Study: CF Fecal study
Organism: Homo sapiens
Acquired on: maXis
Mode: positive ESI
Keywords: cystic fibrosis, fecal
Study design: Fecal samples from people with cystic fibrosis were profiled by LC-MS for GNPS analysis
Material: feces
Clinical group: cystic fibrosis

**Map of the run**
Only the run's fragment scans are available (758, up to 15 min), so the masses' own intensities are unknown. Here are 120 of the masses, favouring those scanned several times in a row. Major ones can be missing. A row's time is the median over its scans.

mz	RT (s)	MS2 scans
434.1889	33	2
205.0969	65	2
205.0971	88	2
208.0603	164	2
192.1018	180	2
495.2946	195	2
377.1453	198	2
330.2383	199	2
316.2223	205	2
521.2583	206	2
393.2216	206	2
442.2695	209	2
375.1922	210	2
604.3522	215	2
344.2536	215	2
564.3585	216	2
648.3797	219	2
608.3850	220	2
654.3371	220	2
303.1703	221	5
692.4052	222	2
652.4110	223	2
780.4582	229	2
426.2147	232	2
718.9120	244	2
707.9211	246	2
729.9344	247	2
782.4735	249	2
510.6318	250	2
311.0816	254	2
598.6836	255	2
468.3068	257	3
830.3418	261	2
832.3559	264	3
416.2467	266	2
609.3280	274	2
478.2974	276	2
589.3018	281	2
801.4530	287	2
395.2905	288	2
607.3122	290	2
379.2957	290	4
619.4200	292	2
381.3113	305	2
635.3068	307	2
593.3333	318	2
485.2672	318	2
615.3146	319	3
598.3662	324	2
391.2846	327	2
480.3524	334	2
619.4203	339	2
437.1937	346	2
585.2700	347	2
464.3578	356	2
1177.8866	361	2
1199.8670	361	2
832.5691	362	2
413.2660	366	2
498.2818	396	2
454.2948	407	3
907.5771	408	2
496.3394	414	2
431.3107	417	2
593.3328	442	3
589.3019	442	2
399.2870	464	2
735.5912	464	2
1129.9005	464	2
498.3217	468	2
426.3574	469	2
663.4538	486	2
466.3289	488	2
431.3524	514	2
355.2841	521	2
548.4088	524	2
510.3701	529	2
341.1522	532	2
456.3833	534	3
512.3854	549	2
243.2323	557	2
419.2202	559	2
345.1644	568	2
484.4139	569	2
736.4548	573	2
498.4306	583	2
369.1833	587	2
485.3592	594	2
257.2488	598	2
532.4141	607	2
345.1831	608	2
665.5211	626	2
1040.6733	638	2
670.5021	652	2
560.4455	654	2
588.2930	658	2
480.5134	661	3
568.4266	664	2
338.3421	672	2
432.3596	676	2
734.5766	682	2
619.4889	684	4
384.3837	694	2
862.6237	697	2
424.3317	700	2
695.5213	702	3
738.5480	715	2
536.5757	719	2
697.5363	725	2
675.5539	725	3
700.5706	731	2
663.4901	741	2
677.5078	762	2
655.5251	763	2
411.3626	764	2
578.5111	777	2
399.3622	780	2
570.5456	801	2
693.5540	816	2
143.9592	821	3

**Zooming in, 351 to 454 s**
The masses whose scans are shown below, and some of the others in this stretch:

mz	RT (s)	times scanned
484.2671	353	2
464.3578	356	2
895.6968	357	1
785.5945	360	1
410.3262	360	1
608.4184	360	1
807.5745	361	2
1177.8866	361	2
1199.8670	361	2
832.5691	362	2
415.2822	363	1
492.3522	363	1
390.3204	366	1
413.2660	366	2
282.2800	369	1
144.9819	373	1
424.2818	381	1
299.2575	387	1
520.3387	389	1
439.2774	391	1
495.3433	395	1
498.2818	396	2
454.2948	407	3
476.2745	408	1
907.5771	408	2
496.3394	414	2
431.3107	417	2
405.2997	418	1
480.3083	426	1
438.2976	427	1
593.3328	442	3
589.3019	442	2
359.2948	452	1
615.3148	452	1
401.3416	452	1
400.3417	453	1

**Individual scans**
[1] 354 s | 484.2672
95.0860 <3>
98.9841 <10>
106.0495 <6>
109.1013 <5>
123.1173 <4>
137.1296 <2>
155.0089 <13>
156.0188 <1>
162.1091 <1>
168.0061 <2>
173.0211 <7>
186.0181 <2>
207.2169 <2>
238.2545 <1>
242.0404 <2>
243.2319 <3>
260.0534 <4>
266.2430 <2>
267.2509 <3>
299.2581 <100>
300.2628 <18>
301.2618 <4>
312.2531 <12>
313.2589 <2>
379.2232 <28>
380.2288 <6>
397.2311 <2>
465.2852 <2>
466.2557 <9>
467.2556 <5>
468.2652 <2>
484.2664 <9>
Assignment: Tentatively the lipid LPS 15:0 (C21H42NO9P, [M+H]+).
Peaks: 98.9841 = H4O4P+; 106.0495 = C3H8NO3+; 109.1013 = C8H13+; 173.0211 = C3H10O6P+; 299.2581 = C18H35O3+; 312.2531 = C18H34NO3+; 379.2232 = C18H36O6P+; 466.2557 = C21H41NO8P+ (H2O lost); 484.2664 = C21H43NO9P+ precursor

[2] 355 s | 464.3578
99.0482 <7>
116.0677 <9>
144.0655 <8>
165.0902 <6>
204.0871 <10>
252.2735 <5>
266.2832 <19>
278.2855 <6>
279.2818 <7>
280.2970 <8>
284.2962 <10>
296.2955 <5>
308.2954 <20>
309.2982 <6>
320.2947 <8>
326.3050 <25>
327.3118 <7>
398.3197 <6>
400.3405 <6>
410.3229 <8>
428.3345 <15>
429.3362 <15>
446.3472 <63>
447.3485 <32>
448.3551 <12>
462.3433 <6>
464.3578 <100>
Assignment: C24H50NO7+; most likely C24H49NO7 as [M+H]+. No structure assigned.
Peaks: 144.0655 = C6H10NO3+; 165.0902 = C10H13O2+; 204.0871 = C8H14NO5+; 266.2832 = C18H36N+; 284.2962 = C18H38NO+; 296.2955 = C19H38NO+; 320.2947 = C21H38NO+; 326.3050 = C20H40NO2+; 400.3405 = C23H46NO4+ (CH2O2 + H2O lost); 428.3345 = C24H46NO5+ (2 H2O lost); 446.3472 = C24H48NO6+ (H2O lost); 464.3578 = C24H50NO7+ precursor
Candidates for C24H49NO7 [M+H]+, with the chance of each: CCCCCCCCCCCCCCCC(O)C(N)C(O)C1OC(CO)C(O)C(O)C1O 31%; CCCCCCCCCCCCCCCC(O)C(CO)NC(C=O)C(O)C(O)C(O)CO (in silico) 3%; none of these 66%

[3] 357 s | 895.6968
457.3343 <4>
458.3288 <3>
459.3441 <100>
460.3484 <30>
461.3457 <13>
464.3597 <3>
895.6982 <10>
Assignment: Composition C54H96NaO8+; not identified further. Class: Steroids and steroid derivatives.
Peaks: 457.3343 = C29H45O4+; 895.6982 = C54H96NaO8+ precursor

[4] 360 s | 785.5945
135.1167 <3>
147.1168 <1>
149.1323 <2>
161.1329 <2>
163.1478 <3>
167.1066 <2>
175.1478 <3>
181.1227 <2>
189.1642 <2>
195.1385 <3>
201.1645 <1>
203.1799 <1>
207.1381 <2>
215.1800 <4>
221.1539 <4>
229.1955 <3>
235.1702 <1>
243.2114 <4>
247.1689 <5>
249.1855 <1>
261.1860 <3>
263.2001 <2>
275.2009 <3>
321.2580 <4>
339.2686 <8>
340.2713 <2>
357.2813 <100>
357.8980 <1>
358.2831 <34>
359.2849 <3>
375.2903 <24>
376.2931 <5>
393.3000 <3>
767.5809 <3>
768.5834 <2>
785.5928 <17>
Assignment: Composition C48H81O8+; not identified further.

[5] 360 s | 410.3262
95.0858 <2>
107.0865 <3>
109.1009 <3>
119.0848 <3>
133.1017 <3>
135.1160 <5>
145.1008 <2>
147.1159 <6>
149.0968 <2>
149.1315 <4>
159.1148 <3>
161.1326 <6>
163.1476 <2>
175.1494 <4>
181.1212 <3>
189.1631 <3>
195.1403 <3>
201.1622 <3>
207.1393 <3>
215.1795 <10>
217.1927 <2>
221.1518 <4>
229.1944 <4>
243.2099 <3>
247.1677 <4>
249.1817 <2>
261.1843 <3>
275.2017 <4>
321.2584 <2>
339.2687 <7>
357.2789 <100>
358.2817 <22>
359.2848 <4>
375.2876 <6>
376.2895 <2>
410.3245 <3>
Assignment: Deoxycholic acid, C24H40O4, [M+NH4]+, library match (level 2). SMILES CC(CCC(=O)O)C1CCC2C3CCC4CC(O)CCC4(C)C3CC(O)C12C The isomer ChenoDeoxyCholic acid (CC(CCC(=O)O)C1CCC2C3C(O)CC4CC(O)CCC4(C)C3CCC12C) fits about as well. Belongs to Lipids and lipid-like molecules > Steroids and steroid derivatives.
Peaks: 95.0858 = C7H11+; 107.0865 = C8H11+; 109.1009 = C8H13+; 119.0848 = C9H11+; 133.1017 = C10H13+; 135.1160 = C10H15+; 145.1008 = C11H13+; 147.1159 = C11H15+; 149.1315 = C11H17+; 161.1326 = C12H17+; 163.1476 = C12H19+; 181.1212 = C11H17O2+; 189.1631 = C14H21+; 215.1795 = C16H23+; 321.2584 = C24H33+; 339.2687 = C24H35O+; 357.2789 = C24H37O2+ (2 H2O + NH3 lost); 375.2876 = C24H39O3+ (H2O + NH3 lost); 410.3245 = C24H44NO4+ precursor

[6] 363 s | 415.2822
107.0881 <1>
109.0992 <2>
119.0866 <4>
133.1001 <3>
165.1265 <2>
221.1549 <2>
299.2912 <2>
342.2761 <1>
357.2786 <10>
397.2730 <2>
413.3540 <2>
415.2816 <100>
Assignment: Appears at about the same time as scan 5, and together they fit one molecule, C24H40O4, as [M+NH4]+ there and [M+Na]+ here. So this ion is probably C24H40NaO4+.
Peaks: 119.0866 = C9H11+; 133.1001 = C10H13+; 165.1265 = C11H17O+; 221.1549 = C14H21O2+; 397.2730 = C24H38NaO3+ (H2O lost); 415.2816 = C24H40NaO4+ precursor
Candidates for C24H40O4 [M+Na]+, with the chance of each: CC(CCC(=O)O)C1CCC2C3CCC4CCCC(O)(O)C4(C)C3CCC12C 24%; 11beta,12beta-Dihydroxy-5beta-cholan-24-oic Acid, CC(CCC(=O)O)C1CCC2C3CCC4CCCCC4(C)C3C(O)C(O)C12C 10%; Deoxycholic acid, CC(CCC(=O)O)C1CCC2C3CCC4CC(O)CCC4(C)C3CC(O)C12C 8%; CC(CCC(=O)O)C1CCC2C3CCC4CC(O)CCC4(C)C3C(O)CC12C 6%; Isodeoxycholic acid, CC(CCC(=O)O)C1CCC2C3C(O)CC4CCCCC4(C)C3CC(O)C12C 5%; none of these 47%

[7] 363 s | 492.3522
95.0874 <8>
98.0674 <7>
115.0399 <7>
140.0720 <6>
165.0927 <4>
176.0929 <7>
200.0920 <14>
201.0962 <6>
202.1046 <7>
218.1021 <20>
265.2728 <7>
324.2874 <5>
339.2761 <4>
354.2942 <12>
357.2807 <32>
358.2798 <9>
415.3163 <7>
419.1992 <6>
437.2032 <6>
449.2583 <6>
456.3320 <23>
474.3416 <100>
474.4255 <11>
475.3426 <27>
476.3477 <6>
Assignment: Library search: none. No confident formula. Losses from the precursor: H2O to 474.3416, 2 H2O to 456.3320.

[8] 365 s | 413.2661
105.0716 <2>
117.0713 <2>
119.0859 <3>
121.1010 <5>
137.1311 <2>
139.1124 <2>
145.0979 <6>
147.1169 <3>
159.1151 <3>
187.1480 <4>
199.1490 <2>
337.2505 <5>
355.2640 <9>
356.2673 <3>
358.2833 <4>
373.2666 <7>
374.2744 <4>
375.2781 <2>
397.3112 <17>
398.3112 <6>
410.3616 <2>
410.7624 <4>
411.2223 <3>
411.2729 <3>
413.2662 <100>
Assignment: C24H38NaO4+; most likely C24H38O4 as [M+Na]+. No structure assigned.

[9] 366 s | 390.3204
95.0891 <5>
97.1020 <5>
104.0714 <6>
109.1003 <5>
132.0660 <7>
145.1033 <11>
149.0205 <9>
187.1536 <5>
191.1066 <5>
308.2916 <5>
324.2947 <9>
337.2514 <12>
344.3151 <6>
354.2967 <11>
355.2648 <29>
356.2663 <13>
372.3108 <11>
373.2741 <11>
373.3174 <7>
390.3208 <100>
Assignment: Ion formula probably C21H44NO5+. This scan alone may not settle the call.

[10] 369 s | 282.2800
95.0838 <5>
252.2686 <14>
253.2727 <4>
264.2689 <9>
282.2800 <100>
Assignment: Composition C18H36NO+; not identified further.
Peaks: 252.2686 = C17H34N+ (CH2O lost); 264.2689 = C18H34N+ (H2O lost); 282.2800 = C18H36NO+ precursor

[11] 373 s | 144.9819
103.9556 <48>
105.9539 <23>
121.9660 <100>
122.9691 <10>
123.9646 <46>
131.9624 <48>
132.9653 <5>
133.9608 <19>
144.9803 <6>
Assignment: Likely inorganic or metal-containing ion.

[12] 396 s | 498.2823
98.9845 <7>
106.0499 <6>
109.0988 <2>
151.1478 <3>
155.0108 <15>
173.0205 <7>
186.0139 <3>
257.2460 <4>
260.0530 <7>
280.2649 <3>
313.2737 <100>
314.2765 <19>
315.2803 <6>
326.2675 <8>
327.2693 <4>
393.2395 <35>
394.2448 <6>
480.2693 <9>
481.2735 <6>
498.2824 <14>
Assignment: Composition C22H45NO9P+; not identified further. Class: Glycerophospholipids.
Peaks: 98.9845 = H4O4P+; 106.0499 = C3H8NO3+; 155.0108 = C3H8O5P+; 173.0205 = C3H10O6P+; 260.0530 = C6H15NO8P+; 313.2737 = C19H37O3+; 326.2675 = C19H36NO3+; 393.2395 = C19H38O6P+; 480.2693 = C22H43NO8P+ (H2O lost); 498.2824 = C22H45NO9P+ precursor

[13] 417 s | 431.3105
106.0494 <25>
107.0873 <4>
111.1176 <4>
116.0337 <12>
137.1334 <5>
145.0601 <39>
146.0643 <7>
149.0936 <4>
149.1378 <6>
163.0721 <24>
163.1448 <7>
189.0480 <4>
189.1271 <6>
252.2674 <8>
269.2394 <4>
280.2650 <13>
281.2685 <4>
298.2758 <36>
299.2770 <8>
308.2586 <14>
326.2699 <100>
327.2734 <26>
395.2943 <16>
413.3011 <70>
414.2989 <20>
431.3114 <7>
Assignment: C22H43N2O6+; most likely C22H42N2O6 as [M+H]+. No structure assigned. Class: Carboxylic acids and derivatives.
Peaks: 106.0494 = C3H8NO3+; 116.0337 = C4H6NO3+; 137.1334 = C10H17+; 145.0601 = C5H9N2O3+; 163.0721 = C5H11N2O4+; 163.1448 = C7H19N2O2+; 189.1271 = C13H17O+; 252.2674 = C17H34N+; 280.2650 = C18H34NO+; 298.2758 = C18H36NO2+; 308.2586 = C19H34NO2+; 326.2699 = C19H36NO3+; 413.3011 = C22H41N2O5+ (H2O lost); 431.3114 = C22H43N2O6+ precursor
Candidates for C22H42N2O6 [M+H]+, with the chance of each: N-3-hydroxy-13-methyl-hexadecanoyl glycyl-serine, CC(C)CCCCCCCCCCCC(O)CC(=O)NCC(=O)NC(CO)C(=O)O 46%; CCCCCCCCCCCCCCC(O)CC(=O)NCC(=O)NC(CO)C(=O)O (in silico) 4%; none of these 50%

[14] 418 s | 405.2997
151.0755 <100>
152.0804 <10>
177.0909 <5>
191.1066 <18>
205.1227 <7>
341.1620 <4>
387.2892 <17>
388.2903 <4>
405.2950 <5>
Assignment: Composition C25H41O4+; not identified further. Class: Prenol lipids.
Peaks: 151.0755 = C9H11O2+; 177.0909 = C11H13O2+; 191.1066 = C12H15O2+; 205.1227 = C13H17O2+; 387.2892 = C25H39O3+ (H2O lost); 405.2950 = C25H41O4+ precursor

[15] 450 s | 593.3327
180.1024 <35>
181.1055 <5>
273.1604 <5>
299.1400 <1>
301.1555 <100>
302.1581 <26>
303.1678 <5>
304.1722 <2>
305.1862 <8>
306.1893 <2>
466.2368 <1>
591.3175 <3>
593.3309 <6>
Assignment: C33H45N4O6+; most likely C33H44N4O6 as [M+H]+. No structure assigned. Class: Tetrapyrroles and derivatives.
Peaks: 180.1024 = C10H14NO2+; 273.1604 = C16H21N2O2+; 301.1555 = C17H21N2O3+; 305.1862 = C17H25N2O3+; 593.3309 = C33H45N4O6+ precursor
Candidates for C33H44N4O6 [M+H]+, with the chance of each: Urobilinogen, CCC1=C(C)C(Cc2[nH]c(Cc3[nH]c(CC4NC(=O)C(C)=C4CC)c(C)c3CCC(=O)O)c(CCC(=O)O)c2C)NC1=O 45%; none of these 55%

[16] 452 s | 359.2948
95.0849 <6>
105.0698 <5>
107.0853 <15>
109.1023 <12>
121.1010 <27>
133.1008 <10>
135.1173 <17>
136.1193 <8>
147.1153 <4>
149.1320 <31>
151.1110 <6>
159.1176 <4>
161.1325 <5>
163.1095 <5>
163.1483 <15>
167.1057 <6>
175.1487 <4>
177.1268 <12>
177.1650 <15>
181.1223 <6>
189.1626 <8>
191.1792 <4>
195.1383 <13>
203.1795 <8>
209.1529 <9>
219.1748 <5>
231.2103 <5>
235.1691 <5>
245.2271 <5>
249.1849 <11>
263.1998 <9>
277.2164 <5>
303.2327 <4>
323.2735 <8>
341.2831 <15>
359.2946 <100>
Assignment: Composition C24H39O2+; not identified further. Class: Steroids and steroid derivatives.
Peaks: 95.0849 = C7H11+; 105.0698 = C8H9+; 107.0853 = C8H11+; 121.1010 = C9H13+; 133.1008 = C10H13+; 135.1173 = C10H15+; 149.1320 = C11H17+; 151.1110 = C10H15O+; 159.1176 = C12H15+; 161.1325 = C12H17+; 163.1483 = C12H19+; 167.1057 = C10H15O2+; 175.1487 = C13H19+; 177.1268 = C12H17O+; 181.1223 = C11H17O2+; 189.1626 = C14H21+; 191.1792 = C14H23+; 195.1383 = C12H19O2+; 203.1795 = C15H23+; 209.1529 = C13H21O2+; 219.1748 = C15H23O+; 231.2103 = C17H27+; 235.1691 = C15H23O2+; 245.2271 = C18H29+; 249.1849 = C16H25O2+; 263.1998 = C17H27O2+ (C7H12 lost); 277.2164 = C18H29O2+ (C6H10 lost); 303.2327 = C20H31O2+ (C4H8 lost); 323.2735 = C24H35+ (2 H2O lost); 341.2831 = C24H37O+ (H2O lost); 359.2946 = C24H39O2+ precursor

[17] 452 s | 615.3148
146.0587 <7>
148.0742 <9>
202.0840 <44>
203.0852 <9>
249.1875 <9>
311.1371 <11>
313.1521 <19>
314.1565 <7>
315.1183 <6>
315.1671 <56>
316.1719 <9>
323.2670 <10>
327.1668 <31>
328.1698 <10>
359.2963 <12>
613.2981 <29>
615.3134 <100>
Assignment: C33H44N4NaO6+; most likely C33H44N4O6 as [M+Na]+. No structure assigned. Class: Tetrapyrroles and derivatives.
Peaks: 202.0840 = C10H13NNaO2+; 359.2963 = C24H39O2+; 615.3134 = C33H44N4NaO6+ precursor
Candidates for C33H44N4O6 [M+Na]+, with the chance of each: C=CC1=C(C)C(Cc2[nH]c(CC3=C(CCC(=O)O)C(C)C(=CC4NC(=O)C(C)C4CC)N3)c(CCC(=O)O)c2C)NC1=O 14%; none of these 86%

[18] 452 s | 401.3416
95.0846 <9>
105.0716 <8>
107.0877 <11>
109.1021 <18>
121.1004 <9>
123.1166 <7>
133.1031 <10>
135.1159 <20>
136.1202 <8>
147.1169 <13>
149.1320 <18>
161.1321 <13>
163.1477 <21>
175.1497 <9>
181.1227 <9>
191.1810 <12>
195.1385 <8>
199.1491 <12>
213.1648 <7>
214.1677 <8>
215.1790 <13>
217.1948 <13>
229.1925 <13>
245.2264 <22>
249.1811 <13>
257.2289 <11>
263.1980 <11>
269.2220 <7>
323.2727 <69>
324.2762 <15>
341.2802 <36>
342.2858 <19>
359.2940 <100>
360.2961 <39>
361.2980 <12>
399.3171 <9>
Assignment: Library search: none. No confident formula. Losses from the precursor: C3H6 to 359.2940. Low-mass fragments fit 163.1477 C12H19+, 161.1321 C12H17+, 149.1320 C11H17+, 147.1169 C11H15+, 123.1166 C9H15+, 109.1021 C8H13+.

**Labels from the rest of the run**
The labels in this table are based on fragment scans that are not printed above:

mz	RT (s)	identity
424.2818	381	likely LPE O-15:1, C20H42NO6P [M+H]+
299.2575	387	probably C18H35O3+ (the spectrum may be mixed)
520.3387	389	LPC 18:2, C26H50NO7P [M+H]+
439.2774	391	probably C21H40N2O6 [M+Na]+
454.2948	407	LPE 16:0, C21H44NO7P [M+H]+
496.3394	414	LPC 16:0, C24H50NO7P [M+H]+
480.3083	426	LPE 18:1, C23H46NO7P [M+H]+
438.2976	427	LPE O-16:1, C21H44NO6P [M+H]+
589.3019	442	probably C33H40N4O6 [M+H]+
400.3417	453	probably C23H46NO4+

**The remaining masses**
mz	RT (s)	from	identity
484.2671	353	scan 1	tentatively LPS 15:0, C21H42NO9P [M+H]+
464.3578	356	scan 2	probably C24H49NO7 [M+H]+
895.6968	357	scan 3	C54H96NaO8+
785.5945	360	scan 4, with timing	probably [2M+H]+ of the molecule that gives 410.3262 (putatively Deoxycholic acid or an isomer)
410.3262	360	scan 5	putatively Deoxycholic acid or an isomer, C24H40O4 [M+NH4]+
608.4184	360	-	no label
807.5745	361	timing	probably [2M+Na]+ of the molecule that gives 410.3262 (putatively Deoxycholic acid or an isomer)
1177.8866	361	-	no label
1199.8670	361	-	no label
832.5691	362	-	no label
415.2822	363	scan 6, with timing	probably [M+Na]+ of the molecule that gives 410.3262 (putatively Deoxycholic acid or an isomer)
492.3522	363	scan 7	no label
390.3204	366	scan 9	tentatively C21H44NO5+
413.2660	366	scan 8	probably C24H38O4 [M+Na]+
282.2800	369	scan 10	C18H36NO+
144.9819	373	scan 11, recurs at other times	probably an inorganic or metal-containing ion (perhaps background, or a peak's tail)
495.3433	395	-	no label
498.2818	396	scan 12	C22H45NO9P+
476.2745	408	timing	probably [M+Na]+ of the molecule that gives 454.2948 (LPE 16:0)
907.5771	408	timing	probably [2M+H]+ of the molecule that gives 454.2948 (LPE 16:0)
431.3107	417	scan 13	probably C22H42N2O6 [M+H]+
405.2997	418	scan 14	C25H41O4+
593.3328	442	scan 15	probably C33H44N4O6 [M+H]+
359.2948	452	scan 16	C24H39O2+
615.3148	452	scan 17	probably C33H44N4O6 [M+Na]+
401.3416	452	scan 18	no label

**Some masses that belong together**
- At 360 s, 4 masses probably come from one molecule, putatively Deoxycholic acid or an isomer (C24H40O4): 410.3262 [M+NH4]+, 415.2822 [M+Na]+, 785.5945 [2M+H]+ and 807.5745 [2M+Na]+.
- At 407 s, 3 masses probably come from one molecule, LPE 16:0 (C21H44NO7P): 454.2948 [M+H]+, 476.2745 [M+Na]+ and 907.5771 [2M+H]+.